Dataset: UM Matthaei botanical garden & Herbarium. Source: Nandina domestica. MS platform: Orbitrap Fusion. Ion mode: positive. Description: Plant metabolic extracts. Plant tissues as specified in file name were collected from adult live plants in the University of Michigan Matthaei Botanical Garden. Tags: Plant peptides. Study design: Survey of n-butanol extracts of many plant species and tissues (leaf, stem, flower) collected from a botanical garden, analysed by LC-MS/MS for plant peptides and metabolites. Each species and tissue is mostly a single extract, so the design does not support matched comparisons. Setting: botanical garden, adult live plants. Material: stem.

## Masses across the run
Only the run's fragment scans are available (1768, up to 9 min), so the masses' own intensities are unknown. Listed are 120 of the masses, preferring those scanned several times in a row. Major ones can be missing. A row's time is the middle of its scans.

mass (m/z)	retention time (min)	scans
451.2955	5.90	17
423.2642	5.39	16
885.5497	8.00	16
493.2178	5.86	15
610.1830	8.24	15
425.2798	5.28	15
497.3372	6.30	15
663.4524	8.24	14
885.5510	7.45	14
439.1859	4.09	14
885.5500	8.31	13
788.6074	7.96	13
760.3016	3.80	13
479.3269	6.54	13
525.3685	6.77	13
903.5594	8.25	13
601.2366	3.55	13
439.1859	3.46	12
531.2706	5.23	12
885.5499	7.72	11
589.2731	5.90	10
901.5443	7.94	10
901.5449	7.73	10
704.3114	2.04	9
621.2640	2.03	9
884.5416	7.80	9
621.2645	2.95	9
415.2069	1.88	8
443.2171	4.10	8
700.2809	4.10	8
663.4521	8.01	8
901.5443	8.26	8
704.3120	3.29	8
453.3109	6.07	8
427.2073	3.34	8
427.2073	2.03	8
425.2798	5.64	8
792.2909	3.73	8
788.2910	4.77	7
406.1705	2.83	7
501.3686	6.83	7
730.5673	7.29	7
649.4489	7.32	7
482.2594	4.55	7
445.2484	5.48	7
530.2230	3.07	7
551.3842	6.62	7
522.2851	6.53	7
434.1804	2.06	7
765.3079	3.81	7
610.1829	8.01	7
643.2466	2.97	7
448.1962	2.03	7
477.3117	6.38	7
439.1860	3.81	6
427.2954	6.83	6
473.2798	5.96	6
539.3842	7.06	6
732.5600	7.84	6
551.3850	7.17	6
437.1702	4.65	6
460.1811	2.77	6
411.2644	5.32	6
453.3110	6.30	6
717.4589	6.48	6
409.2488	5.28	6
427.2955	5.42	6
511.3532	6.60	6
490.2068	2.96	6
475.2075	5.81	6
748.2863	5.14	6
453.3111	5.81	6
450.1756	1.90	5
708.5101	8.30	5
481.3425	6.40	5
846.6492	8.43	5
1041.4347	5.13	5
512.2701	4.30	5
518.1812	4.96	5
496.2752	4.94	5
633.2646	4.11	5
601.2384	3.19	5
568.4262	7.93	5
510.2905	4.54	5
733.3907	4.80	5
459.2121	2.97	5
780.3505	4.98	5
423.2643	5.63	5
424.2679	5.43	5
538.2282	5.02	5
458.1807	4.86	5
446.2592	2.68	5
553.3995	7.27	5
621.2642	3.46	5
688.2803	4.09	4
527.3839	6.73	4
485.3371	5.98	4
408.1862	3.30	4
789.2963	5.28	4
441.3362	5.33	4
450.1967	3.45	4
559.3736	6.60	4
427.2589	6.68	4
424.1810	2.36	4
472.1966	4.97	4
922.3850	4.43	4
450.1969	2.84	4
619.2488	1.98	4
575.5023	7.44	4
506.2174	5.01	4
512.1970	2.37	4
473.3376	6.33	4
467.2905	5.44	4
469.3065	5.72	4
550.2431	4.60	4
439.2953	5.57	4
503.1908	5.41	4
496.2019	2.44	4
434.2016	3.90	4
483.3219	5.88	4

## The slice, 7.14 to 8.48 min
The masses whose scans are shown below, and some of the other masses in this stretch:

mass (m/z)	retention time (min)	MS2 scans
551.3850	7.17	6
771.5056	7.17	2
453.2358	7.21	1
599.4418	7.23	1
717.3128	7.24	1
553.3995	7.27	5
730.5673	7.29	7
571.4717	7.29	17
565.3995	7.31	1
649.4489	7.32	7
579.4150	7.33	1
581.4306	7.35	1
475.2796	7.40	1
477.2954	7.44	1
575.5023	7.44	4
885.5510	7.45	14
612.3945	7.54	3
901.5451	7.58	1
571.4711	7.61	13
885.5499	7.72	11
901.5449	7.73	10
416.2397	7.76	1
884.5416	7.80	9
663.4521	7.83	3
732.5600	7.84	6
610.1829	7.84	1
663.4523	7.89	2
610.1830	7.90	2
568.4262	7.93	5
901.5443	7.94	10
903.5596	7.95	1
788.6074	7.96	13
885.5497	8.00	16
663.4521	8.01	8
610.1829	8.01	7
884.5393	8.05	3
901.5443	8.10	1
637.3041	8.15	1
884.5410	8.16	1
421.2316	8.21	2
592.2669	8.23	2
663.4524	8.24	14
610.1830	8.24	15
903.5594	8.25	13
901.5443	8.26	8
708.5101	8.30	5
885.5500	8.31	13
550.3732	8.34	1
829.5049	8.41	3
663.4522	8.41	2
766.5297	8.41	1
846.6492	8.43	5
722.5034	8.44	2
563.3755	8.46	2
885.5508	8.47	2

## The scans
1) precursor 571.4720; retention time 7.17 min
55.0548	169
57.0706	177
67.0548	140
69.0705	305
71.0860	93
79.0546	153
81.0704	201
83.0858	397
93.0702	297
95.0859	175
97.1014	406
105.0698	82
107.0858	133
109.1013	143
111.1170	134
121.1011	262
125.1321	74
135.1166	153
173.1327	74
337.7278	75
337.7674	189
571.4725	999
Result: Best ion formula, uncertain: C37H63O4+.
Peak assignments:
571.4725: C37H63O4+ (precursor)
173.1327: C13H17+
135.1166: C10H15+
125.1321: C9H17+
121.1011: C9H13+
111.1170: C8H15+
109.1013: C8H13+
107.0858: C8H11+
105.0698: C8H9+
97.1014: C7H13+
95.0859: C7H11+
93.0702: C7H9+
83.0858: C6H11+
81.0704: C6H9+
79.0546: C6H7+
71.0860: C5H11+
69.0705: C5H9+
67.0548: C5H7+
57.0706: C4H9+
55.0548: C4H7+

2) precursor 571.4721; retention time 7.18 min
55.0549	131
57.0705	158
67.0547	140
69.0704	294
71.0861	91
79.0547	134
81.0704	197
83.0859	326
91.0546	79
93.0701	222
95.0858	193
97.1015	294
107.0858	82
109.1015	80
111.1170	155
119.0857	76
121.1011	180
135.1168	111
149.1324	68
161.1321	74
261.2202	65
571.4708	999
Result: Best ion formula, uncertain: C37H63O4+.
Peak assignments:
571.4708: C37H63O4+ (precursor)
261.2202: C18H29O+
161.1321: C12H17+
149.1324: C11H17+
135.1168: C10H15+
121.1011: C9H13+
119.0857: C9H11+
111.1170: C8H15+
109.1015: C8H13+
107.0858: C8H11+
97.1015: C7H13+
95.0858: C7H11+
93.0701: C7H9+
91.0546: C7H7+
83.0859: C6H11+
81.0704: C6H9+
79.0547: C6H7+
71.0861: C5H11+
69.0704: C5H9+
67.0547: C5H7+
57.0705: C4H9+
55.0549: C4H7+

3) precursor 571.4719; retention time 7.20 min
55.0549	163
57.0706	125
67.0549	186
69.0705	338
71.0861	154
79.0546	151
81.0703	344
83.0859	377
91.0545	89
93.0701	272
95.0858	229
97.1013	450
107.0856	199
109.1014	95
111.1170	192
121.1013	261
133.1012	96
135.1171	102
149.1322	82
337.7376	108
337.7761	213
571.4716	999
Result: Best ion formula, uncertain: C37H63O4+.
Peak assignments:
571.4716: C37H63O4+ (precursor)
149.1322: C11H17+
135.1171: C10H15+
133.1012: C10H13+
121.1013: C9H13+
111.1170: C8H15+
109.1014: C8H13+
107.0856: C8H11+
97.1013: C7H13+
95.0858: C7H11+
93.0701: C7H9+
91.0545: C7H7+
83.0859: C6H11+
81.0703: C6H9+
79.0546: C6H7+
71.0861: C5H11+
69.0705: C5H9+
67.0549: C5H7+
57.0706: C4H9+
55.0549: C4H7+

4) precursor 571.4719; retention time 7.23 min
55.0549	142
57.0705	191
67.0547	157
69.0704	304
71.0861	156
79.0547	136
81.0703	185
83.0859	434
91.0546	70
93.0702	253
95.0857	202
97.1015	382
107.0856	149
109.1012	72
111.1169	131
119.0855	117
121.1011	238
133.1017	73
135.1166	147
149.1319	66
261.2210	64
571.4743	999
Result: Best ion formula, uncertain: C37H63O4+.
Peak assignments:
571.4743: C37H63O4+ (precursor)
261.2210: C18H29O+
149.1319: C11H17+
135.1166: C10H15+
133.1017: C10H13+
121.1011: C9H13+
119.0855: C9H11+
111.1169: C8H15+
109.1012: C8H13+
107.0856: C8H11+
97.1015: C7H13+
95.0857: C7H11+
93.0702: C7H9+
91.0546: C7H7+
83.0859: C6H11+
81.0703: C6H9+
79.0547: C6H7+
71.0861: C5H11+
69.0704: C5H9+
67.0547: C5H7+
57.0705: C4H9+
55.0549: C4H7+

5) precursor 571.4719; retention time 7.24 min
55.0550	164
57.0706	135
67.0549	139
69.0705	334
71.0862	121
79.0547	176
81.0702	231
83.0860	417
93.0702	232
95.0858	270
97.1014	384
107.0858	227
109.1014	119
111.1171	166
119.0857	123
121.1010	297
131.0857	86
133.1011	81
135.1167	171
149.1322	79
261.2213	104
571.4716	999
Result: Best ion formula, uncertain: C37H63O4+.
Peak assignments:
571.4716: C37H63O4+ (precursor)
261.2213: C18H29O+
149.1322: C11H17+
135.1167: C10H15+
133.1011: C10H13+
131.0857: C10H11+
121.1010: C9H13+
119.0857: C9H11+
111.1171: C8H15+
109.1014: C8H13+
107.0858: C8H11+
97.1014: C7H13+
95.0858: C7H11+
93.0702: C7H9+
83.0860: C6H11+
81.0702: C6H9+
79.0547: C6H7+
71.0862: C5H11+
69.0705: C5H9+
67.0549: C5H7+
57.0706: C4H9+
55.0550: C4H7+

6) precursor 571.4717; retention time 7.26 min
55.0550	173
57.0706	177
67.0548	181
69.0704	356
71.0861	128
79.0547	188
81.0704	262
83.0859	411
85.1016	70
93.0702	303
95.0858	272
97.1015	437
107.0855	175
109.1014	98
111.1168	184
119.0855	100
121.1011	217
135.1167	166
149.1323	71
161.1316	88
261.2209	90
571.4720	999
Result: Best ion formula, uncertain: C37H63O4+.
Peak assignments:
571.4720: C37H63O4+ (precursor)
261.2209: C18H29O+
161.1316: C12H17+
149.1323: C11H17+
135.1167: C10H15+
121.1011: C9H13+
119.0855: C9H11+
111.1168: C8H15+
109.1014: C8H13+
107.0855: C8H11+
97.1015: C7H13+
95.0858: C7H11+
93.0702: C7H9+
85.1016: C6H13+
83.0859: C6H11+
81.0704: C6H9+
79.0547: C6H7+
71.0861: C5H11+
69.0704: C5H9+
67.0548: C5H7+
57.0706: C4H9+
55.0550: C4H7+

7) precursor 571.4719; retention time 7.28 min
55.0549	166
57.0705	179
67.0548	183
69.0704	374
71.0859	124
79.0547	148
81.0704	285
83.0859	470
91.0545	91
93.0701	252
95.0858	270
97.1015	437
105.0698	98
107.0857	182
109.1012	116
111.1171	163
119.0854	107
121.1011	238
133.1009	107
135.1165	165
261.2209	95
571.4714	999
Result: Best ion formula, uncertain: C37H63O4+.
Peak assignments:
571.4714: C37H63O4+ (precursor)
261.2209: C18H29O+
135.1165: C10H15+
133.1009: C10H13+
121.1011: C9H13+
119.0854: C9H11+
111.1171: C8H15+
109.1012: C8H13+
107.0857: C8H11+
105.0698: C8H9+
97.1015: C7H13+
95.0858: C7H11+
93.0701: C7H9+
91.0545: C7H7+
83.0859: C6H11+
81.0704: C6H9+
79.0547: C6H7+
71.0859: C5H11+
69.0704: C5H9+
67.0548: C5H7+
57.0705: C4H9+
55.0549: C4H7+

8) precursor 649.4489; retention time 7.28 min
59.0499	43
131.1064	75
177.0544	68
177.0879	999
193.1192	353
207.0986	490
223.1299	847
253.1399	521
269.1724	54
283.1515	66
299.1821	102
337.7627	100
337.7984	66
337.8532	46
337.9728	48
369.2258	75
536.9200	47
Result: Formula candidates: C32H66NaO11+, score 0.54. The first would be C32H66O11 as [M+Na]+. Assuming C32H66NaO11+: fragment formulas: 299.1821 C14H28NaO5+, 269.1724 C13H26NaO4+, 131.1064 C7H15O2+, 59.0499 C3H7O+. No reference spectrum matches.

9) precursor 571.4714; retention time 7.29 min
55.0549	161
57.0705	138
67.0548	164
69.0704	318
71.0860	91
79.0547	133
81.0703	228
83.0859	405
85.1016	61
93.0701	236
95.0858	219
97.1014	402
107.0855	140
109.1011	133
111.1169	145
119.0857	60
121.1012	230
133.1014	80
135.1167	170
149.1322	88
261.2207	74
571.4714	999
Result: Best ion formula, uncertain: C37H63O4+.
Peak assignments:
571.4714: C37H63O4+ (precursor)
261.2207: C18H29O+
149.1322: C11H17+
135.1167: C10H15+
133.1014: C10H13+
121.1012: C9H13+
119.0857: C9H11+
111.1169: C8H15+
109.1011: C8H13+
107.0855: C8H11+
97.1014: C7H13+
95.0858: C7H11+
93.0701: C7H9+
85.1016: C6H13+
83.0859: C6H11+
81.0703: C6H9+
79.0547: C6H7+
71.0860: C5H11+
69.0704: C5H9+
67.0548: C5H7+
57.0705: C4H9+
55.0549: C4H7+

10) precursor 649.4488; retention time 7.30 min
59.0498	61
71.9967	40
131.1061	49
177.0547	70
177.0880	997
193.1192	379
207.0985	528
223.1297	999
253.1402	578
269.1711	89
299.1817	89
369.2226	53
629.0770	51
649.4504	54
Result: Formula candidates: C32H66NaO11+, score 0.30. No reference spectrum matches.

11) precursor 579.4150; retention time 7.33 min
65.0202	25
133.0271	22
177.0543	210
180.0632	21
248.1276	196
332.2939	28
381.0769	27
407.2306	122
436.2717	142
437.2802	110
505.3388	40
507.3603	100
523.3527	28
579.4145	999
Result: Best ion formula, uncertain: C36H55N2O4+. (p = 0.81).
Peak assignments:
579.4145: C36H55N2O4+ (precursor)
523.3527: C32H47N2O4+ loss of C4H8
437.2802: C27H37N2O3+
436.2717: C27H36N2O3+•
332.2939: C22H38NO+
248.1276: C14H18NO3+

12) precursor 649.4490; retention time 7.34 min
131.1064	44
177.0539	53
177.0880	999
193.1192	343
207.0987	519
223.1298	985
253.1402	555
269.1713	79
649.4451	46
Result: Formula candidates: C32H66NaO11+, score 0.51. The first would be C32H66O11 as [M+Na]+. Assuming C32H66NaO11+: fragments: 269.1713 C13H26NaO4+, 131.1064 C7H15O2+. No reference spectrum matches.

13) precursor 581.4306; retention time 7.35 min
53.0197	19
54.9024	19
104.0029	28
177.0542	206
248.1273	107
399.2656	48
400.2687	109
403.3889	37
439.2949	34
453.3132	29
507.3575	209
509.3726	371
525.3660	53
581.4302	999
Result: Best ion formula, uncertain: C36H57N2O4+. (p = 0.71).
Peak assignments:
581.4302: C36H57N2O4+ (precursor)
509.3726: C32H49N2O3+ loss of C4H8O
507.3575: C32H47N2O3+ loss of C4H10O
453.3132: C33H41O+
439.2949: C27H39N2O3+
248.1273: C14H18NO3+
Possible structures for C36H56N2O4 [M+H]+ (probability):
CCCCCCCCCCCCC(C#N)(CCCN(C)CCc1cccc(OC)c1)c1cc(OC)c(OC)c(OC)c1: 0.17
CCC1(C)C=CC=C(C2=CC=CC(C)(CC)C=C2OCC(=O)NCC(C)(C)CC(C)(C)CNC(=O)OC(C)(C)C)C=C1: 0.04
[C-]#[N+]C1=C(O)C(C)(C)C2CCC3(C)C(CC(=O)C4C5C(C)C(C)CCC5(CNC(=O)OC(C)(C)C)CCC43C)C2(C)C1: 0.03
not listed: 0.76

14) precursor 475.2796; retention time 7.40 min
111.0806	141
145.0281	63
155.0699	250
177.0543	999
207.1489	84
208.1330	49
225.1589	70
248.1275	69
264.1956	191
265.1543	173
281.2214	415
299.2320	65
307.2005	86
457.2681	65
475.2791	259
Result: Best ion formula, uncertain: C26H39N2O6+. (p = 0.89).
Peak assignments:
475.2791: C26H39N2O6+ (precursor)
457.2681: C26H37N2O5+ loss of H2O
307.2005: C17H27N2O3+
299.2320: C16H31N2O3+
281.2214: C16H29N2O2+
265.1543: C14H21N2O3+
264.1956: C16H26NO2+
248.1275: C14H18NO3+
225.1589: C12H21N2O2+
208.1330: C12H18NO2+
207.1489: C12H19N2O+
155.0699: C8H11O3+
145.0281: C9H5O2+
111.0806: C7H11O+

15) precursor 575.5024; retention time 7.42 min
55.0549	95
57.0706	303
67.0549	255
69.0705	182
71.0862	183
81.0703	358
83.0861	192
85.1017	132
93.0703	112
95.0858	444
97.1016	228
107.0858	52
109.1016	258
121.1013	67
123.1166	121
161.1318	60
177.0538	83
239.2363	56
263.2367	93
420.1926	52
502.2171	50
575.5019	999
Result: Likely formula C37H68O5 ([M+H-H2O]+, ion C37H67O4+). (p = 0.93). Likely class: Glycerolipids.
Peak assignments:
575.5019: C37H67O4+ (precursor)
263.2367: C18H31O+
239.2363: C16H31O+
161.1318: C12H17+
123.1166: C9H15+
121.1013: C9H13+
109.1016: C8H13+
107.0858: C8H11+
97.1016: C7H13+
95.0858: C7H11+
93.0703: C7H9+
85.1017: C6H13+
83.0861: C6H11+
81.0703: C6H9+
71.0862: C5H11+
69.0705: C5H9+
67.0549: C5H7+
57.0706: C4H9+
55.0549: C4H7+

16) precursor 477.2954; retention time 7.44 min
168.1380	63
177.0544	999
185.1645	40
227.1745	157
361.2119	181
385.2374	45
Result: Best ion formula, uncertain: C26H41N2O6+. (p = 0.68).
Peak assignments:
385.2374: C24H33O4+ loss of C2H8N2O2
361.2119: C20H29N2O4+
227.1745: C12H23N2O2+
185.1645: C10H21N2O+
168.1380: C10H18NO+

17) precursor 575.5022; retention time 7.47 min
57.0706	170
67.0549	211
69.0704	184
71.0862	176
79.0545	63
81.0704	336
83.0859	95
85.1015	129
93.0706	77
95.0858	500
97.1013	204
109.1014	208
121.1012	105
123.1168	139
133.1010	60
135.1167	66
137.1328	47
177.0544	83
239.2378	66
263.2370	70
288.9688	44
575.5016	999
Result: Likely formula C37H68O5 ([M+H-H2O]+, ion C37H67O4+). (p = 0.93). Likely class: Glycerolipids.
Peak assignments:
575.5016: C37H67O4+ (precursor)
263.2370: C18H31O+
137.1328: C10H17+
135.1167: C10H15+
133.1010: C10H13+
123.1168: C9H15+
121.1012: C9H13+
109.1014: C8H13+
97.1013: C7H13+
95.0858: C7H11+
93.0706: C7H9+
85.1015: C6H13+
83.0859: C6H11+
81.0704: C6H9+
79.0545: C6H7+
71.0862: C5H11+
69.0704: C5H9+
67.0549: C5H7+
57.0706: C4H9+

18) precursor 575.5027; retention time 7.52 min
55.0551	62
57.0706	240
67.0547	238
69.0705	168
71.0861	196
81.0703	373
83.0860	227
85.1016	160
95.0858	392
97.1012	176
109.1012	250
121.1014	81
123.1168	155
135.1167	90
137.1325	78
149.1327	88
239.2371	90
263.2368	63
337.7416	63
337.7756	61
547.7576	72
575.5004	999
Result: Likely formula C37H68O5 ([M+H-H2O]+, ion C37H67O4+). (p = 0.93). Likely class: Glycerolipids.
Peak assignments:
575.5004: C37H67O4+ (precursor)
263.2368: C18H31O+
239.2371: C16H31O+
149.1327: C11H17+
137.1325: C10H17+
135.1167: C10H15+
123.1168: C9H15+
121.1014: C9H13+
109.1012: C8H13+
97.1012: C7H13+
95.0858: C7H11+
85.1016: C6H13+
83.0860: C6H11+
81.0703: C6H9+
71.0861: C5H11+
69.0705: C5H9+
67.0547: C5H7+
57.0706: C4H9+
55.0551: C4H7+

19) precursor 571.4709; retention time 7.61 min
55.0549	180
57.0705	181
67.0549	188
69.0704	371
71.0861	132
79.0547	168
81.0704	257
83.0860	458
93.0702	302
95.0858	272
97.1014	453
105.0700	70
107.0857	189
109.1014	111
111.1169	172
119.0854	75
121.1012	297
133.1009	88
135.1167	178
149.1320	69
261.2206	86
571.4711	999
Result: Best ion formula, uncertain: C37H63O4+.
Peak assignments:
571.4711: C37H63O4+ (precursor)
261.2206: C18H29O+
149.1320: C11H17+
135.1167: C10H15+
133.1009: C10H13+
121.1012: C9H13+
119.0854: C9H11+
111.1169: C8H15+
109.1014: C8H13+
107.0857: C8H11+
105.0700: C8H9+
97.1014: C7H13+
95.0858: C7H11+
93.0702: C7H9+
83.0860: C6H11+
81.0704: C6H9+
79.0547: C6H7+
71.0861: C5H11+
69.0704: C5H9+
67.0549: C5H7+
57.0705: C4H9+
55.0549: C4H7+

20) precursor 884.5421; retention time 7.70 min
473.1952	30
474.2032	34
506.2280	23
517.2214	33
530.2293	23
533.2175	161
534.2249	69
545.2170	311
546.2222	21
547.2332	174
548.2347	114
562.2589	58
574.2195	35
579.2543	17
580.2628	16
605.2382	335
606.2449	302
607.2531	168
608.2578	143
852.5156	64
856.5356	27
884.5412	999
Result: Best ion formula, uncertain: C55H71N4O6+. What was isolated is the M+1 isotope of that ion. (p = 0.56)

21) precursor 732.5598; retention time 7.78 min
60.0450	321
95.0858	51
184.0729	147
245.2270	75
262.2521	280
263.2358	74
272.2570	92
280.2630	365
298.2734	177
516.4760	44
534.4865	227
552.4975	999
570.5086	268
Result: Likely formula C40H77NO10 ([M+H]+, ion C40H78NO10+). (p = 0.99). Likely class: Sphingolipids.
Peak assignments:
570.5086: C34H68NO5+
552.4975: C34H66NO4+
534.4865: C34H64NO3+
298.2734: C18H36NO2+
280.2630: C18H34NO+
263.2358: C18H31O+
262.2521: C18H32N+
245.2270: C18H29+
95.0858: C7H11+
60.0450: C2H6NO+

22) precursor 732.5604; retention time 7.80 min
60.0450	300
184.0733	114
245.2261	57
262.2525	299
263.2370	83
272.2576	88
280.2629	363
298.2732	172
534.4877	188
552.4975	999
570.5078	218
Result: Likely formula C40H77NO10 ([M+H]+, ion C40H78NO10+). (p = 0.99). Likely class: Sphingolipids.
Peak assignments:
570.5078: C34H68NO5+
552.4975: C34H66NO4+
534.4877: C34H64NO3+
298.2732: C18H36NO2+
280.2629: C18H34NO+
272.2576: C16H34NO2+
263.2370: C18H31O+
262.2525: C18H32N+
245.2261: C18H29+
60.0450: C2H6NO+

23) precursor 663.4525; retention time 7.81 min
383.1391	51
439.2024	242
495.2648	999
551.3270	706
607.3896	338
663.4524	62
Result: Tris(2,4-di-tert-butylphenyl)phosphate, C42H63O4P, [M+H]+, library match (level 2). SMILES CC(C)(C)c1ccc(OP(=O)(Oc2ccc(C(C)(C)C)cc2C(C)(C)C)Oc2ccc(C(C)(C)C)cc2C(C)(C)C)c(C(C)(C)C)c1. Compound class: Organic acids and derivatives / Organic phosphoric acids and derivatives.
Peak assignments:
663.4524: C42H64O4P+ (precursor)
607.3896: C38H56O4P+ loss of C4H8
551.3270: C34H48O4P+
495.2648: C30H40O4P+
439.2024: C26H32O4P+
383.1391: C22H24O4P+

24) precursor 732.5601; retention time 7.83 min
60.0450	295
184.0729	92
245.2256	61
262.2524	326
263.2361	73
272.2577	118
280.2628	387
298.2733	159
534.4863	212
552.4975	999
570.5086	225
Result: Likely formula C40H77NO10 ([M+H]+, ion C40H78NO10+). (p = 0.99). Likely class: Sphingolipids.
Peak assignments:
570.5086: C34H68NO5+
552.4975: C34H66NO4+
534.4863: C34H64NO3+
298.2733: C18H36NO2+
280.2628: C18H34NO+
272.2577: C16H34NO2+
263.2361: C18H31O+
262.2524: C18H32N+
245.2256: C18H29+
60.0450: C2H6NO+

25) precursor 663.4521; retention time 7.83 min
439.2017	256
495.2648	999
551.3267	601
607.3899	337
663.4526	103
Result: Neutral formula C42H63O4P ([M+H]+); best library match Tris(2,4-di-tert-butylphenyl)phosphate, SMILES CC(C)(C)c1ccc(OP(=O)(Oc2ccc(C(C)(C)C)cc2C(C)(C)C)Oc2ccc(C(C)(C)C)cc2C(C)(C)C)c(C(C)(C)C)c1. (Organic acids and derivatives / Organic phosphoric acids and derivatives).
Peak assignments:
663.4526: C42H64O4P+ (precursor)
607.3899: C38H56O4P+ loss of C4H8
551.3267: C34H48O4P+
495.2648: C30H40O4P+
439.2017: C26H32O4P+

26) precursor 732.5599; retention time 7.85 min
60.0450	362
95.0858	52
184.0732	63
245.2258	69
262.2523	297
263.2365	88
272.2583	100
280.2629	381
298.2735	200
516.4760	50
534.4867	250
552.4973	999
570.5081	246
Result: Likely formula C40H77NO10 ([M+H]+, ion C40H78NO10+). (p = 0.99). Likely class: Sphingolipids.
Peak assignments:
570.5081: C34H68NO5+
552.4973: C34H66NO4+
534.4867: C34H64NO3+
298.2735: C18H36NO2+
280.2629: C18H34NO+
272.2583: C16H34NO2+
263.2365: C18H31O+
262.2523: C18H32N+
245.2258: C18H29+
95.0858: C7H11+
60.0450: C2H6NO+

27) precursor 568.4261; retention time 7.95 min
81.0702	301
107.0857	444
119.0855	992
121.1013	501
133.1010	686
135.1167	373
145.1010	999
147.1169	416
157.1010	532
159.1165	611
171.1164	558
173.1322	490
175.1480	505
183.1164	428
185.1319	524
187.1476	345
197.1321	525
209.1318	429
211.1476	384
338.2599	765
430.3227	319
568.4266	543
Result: Fragments with one fitting formula: 173.1322 C13H17+, 171.1164 C13H15+, 159.1165 C12H15+, 157.1010 C12H13+, 147.1169 C11H15+, 145.1010 C11H13+, 135.1167 C10H15+, 133.1010 C10H13+, 121.1013 C9H13+, 119.0855 C9H11+, 107.0857 C8H11+, 81.0702 C6H9+. Formula candidates: C38H54N3O+, score 0.31. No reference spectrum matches.

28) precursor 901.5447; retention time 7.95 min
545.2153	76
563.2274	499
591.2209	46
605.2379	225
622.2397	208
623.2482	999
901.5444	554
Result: Tentatively C=CC1=C(C)C2=NC1=CC1=NC(=C(CC)C1=CO)C=c1[nH]c3c(c1C)C(=O)C(O)(C(=O)OC)C=3C1=NC(=C2)C(C)C1CCC(=O)OCC=C(C)CCCC(C)CCCC(C)CCCC(C)C or a related isomer (C55H72N4O7, [M+H]+). (p = 0.51).
Peak assignments:
901.5444: C55H73N4O7+ (precursor)
623.2482: C35H35N4O7+
622.2397: C35H34N4O7+•
605.2379: C35H33N4O6+
563.2274: C33H31N4O5+

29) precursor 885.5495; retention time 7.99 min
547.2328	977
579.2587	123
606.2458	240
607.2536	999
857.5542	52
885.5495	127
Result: Tentatively Pheophytin-b, C=Cc1c(C)c2cc3nc(c4c5[nH]c(cc6nc(cc1[nH]2)C(C=O)=C6CC)c(C)c5C(=O)C4C(=O)OC)C(CCC(=O)OCC=C(C)CCCC(C)CCCC(C)CCCC(C)C)C3C or a related isomer (C55H72N4O6, [M+H]+). (p = 0.67). Likely class: Tetrapyrroles and derivatives.
Peak assignments:
885.5495: C55H73N4O6+ (precursor)
857.5542: C54H73N4O5+ loss of CO
607.2536: C35H35N4O6+
606.2458: C35H34N4O6+•
579.2587: C34H35N4O5+
547.2328: C33H31N4O4+

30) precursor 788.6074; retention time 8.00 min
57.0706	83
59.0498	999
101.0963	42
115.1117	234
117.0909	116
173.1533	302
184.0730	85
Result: Likely formula C40H82O13 ([M+NH4]+, ion C40H86NO13+). (p = 0.88). Likely class: Organooxygen compounds.
Peak assignments:
173.1533: C10H21O2+
117.0909: C6H13O2+
115.1117: C7H15O+
101.0963: C6H13O+
59.0498: C3H7O+
57.0706: C4H9+
Possible structures for C40H82O13 [M+NH4]+ (probability):
CCCCOCC(C)OCC(C)OCC(C)OCC(C)OCC(C)OCC(C)OCC(C)OCC(C)OCC(C)OCC(C)OCC(C)OCC(C)O: 0.40
CCCCOC(C)COC(C)COC(C)COC(C)COC(C)COC(C)COC(C)COC(C)COC(C)COC(C)COC(C)COC(C)CO: 0.26
not listed: 0.34

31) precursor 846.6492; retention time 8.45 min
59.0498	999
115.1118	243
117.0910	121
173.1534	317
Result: Fragments with one fitting formula: 173.1534 C10H21O2+, 117.0910 C6H13O2+, 115.1118 C7H15O+. No formula scored well. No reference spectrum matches.

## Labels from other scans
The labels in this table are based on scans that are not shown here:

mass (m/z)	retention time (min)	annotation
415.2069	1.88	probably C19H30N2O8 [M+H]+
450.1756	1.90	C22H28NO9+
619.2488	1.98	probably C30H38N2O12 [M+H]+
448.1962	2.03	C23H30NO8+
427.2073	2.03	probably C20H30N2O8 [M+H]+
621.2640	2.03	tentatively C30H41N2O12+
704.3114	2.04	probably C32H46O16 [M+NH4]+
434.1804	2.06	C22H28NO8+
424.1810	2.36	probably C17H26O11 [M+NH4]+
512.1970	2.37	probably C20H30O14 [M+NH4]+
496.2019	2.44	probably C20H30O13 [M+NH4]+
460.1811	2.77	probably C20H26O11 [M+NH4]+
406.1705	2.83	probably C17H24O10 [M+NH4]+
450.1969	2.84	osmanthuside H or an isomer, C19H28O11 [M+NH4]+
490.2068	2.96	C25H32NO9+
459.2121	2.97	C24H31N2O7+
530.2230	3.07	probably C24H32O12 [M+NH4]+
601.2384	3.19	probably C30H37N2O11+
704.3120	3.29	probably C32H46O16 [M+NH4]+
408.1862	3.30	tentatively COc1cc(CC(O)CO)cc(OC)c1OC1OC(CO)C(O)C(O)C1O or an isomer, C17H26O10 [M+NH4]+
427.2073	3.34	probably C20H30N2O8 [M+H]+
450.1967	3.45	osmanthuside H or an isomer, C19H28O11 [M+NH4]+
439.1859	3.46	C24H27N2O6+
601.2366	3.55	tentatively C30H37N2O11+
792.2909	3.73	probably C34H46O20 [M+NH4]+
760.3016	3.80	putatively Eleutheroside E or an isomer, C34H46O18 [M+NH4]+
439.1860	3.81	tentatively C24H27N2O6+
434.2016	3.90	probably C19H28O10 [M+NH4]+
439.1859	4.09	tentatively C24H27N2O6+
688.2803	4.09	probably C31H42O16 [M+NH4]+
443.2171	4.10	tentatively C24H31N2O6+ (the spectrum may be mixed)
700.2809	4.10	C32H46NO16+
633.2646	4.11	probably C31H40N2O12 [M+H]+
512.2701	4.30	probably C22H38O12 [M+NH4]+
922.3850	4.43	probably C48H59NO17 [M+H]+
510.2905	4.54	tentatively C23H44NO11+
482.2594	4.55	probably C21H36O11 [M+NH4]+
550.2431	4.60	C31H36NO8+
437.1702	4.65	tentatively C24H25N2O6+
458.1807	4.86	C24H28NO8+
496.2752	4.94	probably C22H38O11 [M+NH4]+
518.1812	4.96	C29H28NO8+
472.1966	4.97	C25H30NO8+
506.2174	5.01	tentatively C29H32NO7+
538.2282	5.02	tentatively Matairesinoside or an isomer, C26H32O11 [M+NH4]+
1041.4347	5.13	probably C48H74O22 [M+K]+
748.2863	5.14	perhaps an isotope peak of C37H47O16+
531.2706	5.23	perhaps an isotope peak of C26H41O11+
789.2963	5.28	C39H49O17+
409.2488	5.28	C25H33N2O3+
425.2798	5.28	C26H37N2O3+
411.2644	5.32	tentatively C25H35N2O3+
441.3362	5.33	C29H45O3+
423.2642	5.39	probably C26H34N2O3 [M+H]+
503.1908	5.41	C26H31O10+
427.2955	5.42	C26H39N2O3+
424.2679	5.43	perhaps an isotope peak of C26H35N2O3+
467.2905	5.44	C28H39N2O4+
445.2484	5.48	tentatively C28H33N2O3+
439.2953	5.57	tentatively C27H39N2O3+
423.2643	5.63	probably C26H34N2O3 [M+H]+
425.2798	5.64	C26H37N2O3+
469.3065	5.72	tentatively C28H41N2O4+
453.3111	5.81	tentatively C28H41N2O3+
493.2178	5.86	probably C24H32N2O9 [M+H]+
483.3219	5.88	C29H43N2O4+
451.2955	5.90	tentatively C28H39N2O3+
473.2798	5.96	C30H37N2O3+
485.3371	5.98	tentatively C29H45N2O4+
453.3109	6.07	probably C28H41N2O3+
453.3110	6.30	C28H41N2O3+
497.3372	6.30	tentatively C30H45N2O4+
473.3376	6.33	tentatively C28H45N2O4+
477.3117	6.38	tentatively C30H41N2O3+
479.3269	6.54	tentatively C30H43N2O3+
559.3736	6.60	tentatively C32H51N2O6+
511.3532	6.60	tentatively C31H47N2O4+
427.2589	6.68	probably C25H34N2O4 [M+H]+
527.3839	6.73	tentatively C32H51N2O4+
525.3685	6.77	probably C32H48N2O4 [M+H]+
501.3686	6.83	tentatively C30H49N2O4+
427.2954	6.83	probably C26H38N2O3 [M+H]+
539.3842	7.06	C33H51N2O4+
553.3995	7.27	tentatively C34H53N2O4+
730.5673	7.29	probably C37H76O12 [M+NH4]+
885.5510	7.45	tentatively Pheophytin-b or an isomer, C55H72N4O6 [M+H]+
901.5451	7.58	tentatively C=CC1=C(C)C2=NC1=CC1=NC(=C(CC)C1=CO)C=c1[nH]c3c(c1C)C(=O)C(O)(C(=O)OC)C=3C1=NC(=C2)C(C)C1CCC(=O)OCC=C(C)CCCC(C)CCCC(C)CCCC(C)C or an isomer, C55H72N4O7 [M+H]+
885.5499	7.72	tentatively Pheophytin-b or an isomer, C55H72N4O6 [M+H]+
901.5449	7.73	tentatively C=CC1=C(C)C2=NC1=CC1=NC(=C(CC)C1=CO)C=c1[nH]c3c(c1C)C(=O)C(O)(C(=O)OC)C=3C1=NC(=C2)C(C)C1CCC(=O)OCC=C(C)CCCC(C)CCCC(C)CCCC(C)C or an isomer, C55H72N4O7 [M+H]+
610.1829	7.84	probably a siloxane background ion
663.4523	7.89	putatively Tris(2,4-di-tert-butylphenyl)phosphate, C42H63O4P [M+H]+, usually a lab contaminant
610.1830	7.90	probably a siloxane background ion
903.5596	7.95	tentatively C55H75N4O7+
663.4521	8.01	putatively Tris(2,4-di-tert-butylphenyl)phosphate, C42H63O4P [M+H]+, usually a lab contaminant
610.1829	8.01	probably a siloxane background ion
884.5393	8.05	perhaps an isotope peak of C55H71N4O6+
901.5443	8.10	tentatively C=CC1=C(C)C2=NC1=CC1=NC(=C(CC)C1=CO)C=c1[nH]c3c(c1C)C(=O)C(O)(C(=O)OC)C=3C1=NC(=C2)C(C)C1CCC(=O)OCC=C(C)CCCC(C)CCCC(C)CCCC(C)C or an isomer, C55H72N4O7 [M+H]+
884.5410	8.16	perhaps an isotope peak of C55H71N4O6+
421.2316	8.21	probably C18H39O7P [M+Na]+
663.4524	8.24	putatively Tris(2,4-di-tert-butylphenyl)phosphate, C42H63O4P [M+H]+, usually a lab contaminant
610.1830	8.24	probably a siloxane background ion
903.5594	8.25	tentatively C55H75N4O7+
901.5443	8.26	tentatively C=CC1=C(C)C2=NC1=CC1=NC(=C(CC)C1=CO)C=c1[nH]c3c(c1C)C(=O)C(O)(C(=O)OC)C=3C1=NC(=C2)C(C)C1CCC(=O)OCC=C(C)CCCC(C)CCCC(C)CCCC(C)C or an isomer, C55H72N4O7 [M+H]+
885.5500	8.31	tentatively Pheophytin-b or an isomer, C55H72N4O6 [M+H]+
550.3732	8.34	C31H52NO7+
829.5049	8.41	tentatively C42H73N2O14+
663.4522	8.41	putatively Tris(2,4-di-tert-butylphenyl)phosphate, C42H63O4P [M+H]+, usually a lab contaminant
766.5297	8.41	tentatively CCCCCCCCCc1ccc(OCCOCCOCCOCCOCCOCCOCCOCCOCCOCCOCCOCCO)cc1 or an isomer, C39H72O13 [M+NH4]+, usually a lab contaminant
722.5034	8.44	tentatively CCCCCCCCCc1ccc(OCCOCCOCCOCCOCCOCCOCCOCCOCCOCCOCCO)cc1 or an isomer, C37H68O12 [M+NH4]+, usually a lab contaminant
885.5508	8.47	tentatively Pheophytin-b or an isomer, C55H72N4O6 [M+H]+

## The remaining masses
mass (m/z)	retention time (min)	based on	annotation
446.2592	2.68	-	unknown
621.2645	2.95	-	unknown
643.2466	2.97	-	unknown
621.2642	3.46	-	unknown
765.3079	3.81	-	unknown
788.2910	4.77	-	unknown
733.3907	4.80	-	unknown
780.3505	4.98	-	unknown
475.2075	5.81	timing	probably [M+H-H2O]+ of the molecule that gives 493.2178 (C24H32N2O9)
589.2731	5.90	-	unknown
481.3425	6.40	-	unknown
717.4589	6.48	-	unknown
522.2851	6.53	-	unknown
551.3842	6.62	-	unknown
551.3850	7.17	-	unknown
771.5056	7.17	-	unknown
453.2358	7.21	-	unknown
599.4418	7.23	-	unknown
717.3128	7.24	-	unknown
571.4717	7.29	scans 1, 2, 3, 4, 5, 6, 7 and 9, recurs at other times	tentatively C37H63O4+ (perhaps background, or a peak's tail)
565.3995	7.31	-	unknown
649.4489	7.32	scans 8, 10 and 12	unknown
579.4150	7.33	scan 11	tentatively C36H55N2O4+
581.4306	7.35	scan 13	tentatively C36H57N2O4+
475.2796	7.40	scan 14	tentatively C26H39N2O6+
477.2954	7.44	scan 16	tentatively C26H41N2O6+
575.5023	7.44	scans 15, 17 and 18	probably C37H68O5 [M+H-H2O]+
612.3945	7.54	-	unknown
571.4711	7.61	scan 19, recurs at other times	tentatively C37H63O4+ (perhaps background, or a peak's tail)
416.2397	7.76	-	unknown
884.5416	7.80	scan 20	perhaps an isotope peak of C55H71N4O6+
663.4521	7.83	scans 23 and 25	putatively Tris(2,4-di-tert-butylphenyl)phosphate, C42H63O4P [M+H]+, usually a lab contaminant
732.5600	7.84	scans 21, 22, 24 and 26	probably C40H77NO10 [M+H]+
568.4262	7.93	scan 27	unknown
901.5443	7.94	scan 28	tentatively C=CC1=C(C)C2=NC1=CC1=NC(=C(CC)C1=CO)C=c1[nH]c3c(c1C)C(=O)C(O)(C(=O)OC)C=3C1=NC(=C2)C(C)C1CCC(=O)OCC=C(C)CCCC(C)CCCC(C)CCCC(C)C or an isomer, C55H72N4O7 [M+H]+
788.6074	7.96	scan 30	probably C40H82O13 [M+NH4]+
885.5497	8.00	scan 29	tentatively Pheophytin-b or an isomer, C55H72N4O6 [M+H]+
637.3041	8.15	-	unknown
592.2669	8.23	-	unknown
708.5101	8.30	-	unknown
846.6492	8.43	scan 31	unknown
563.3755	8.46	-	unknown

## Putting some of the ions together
- At 5.86 min, 2 masses probably come from one molecule, C24H32N2O9: 493.2178 [M+H]+ and 475.2075 [M+H-H2O]+.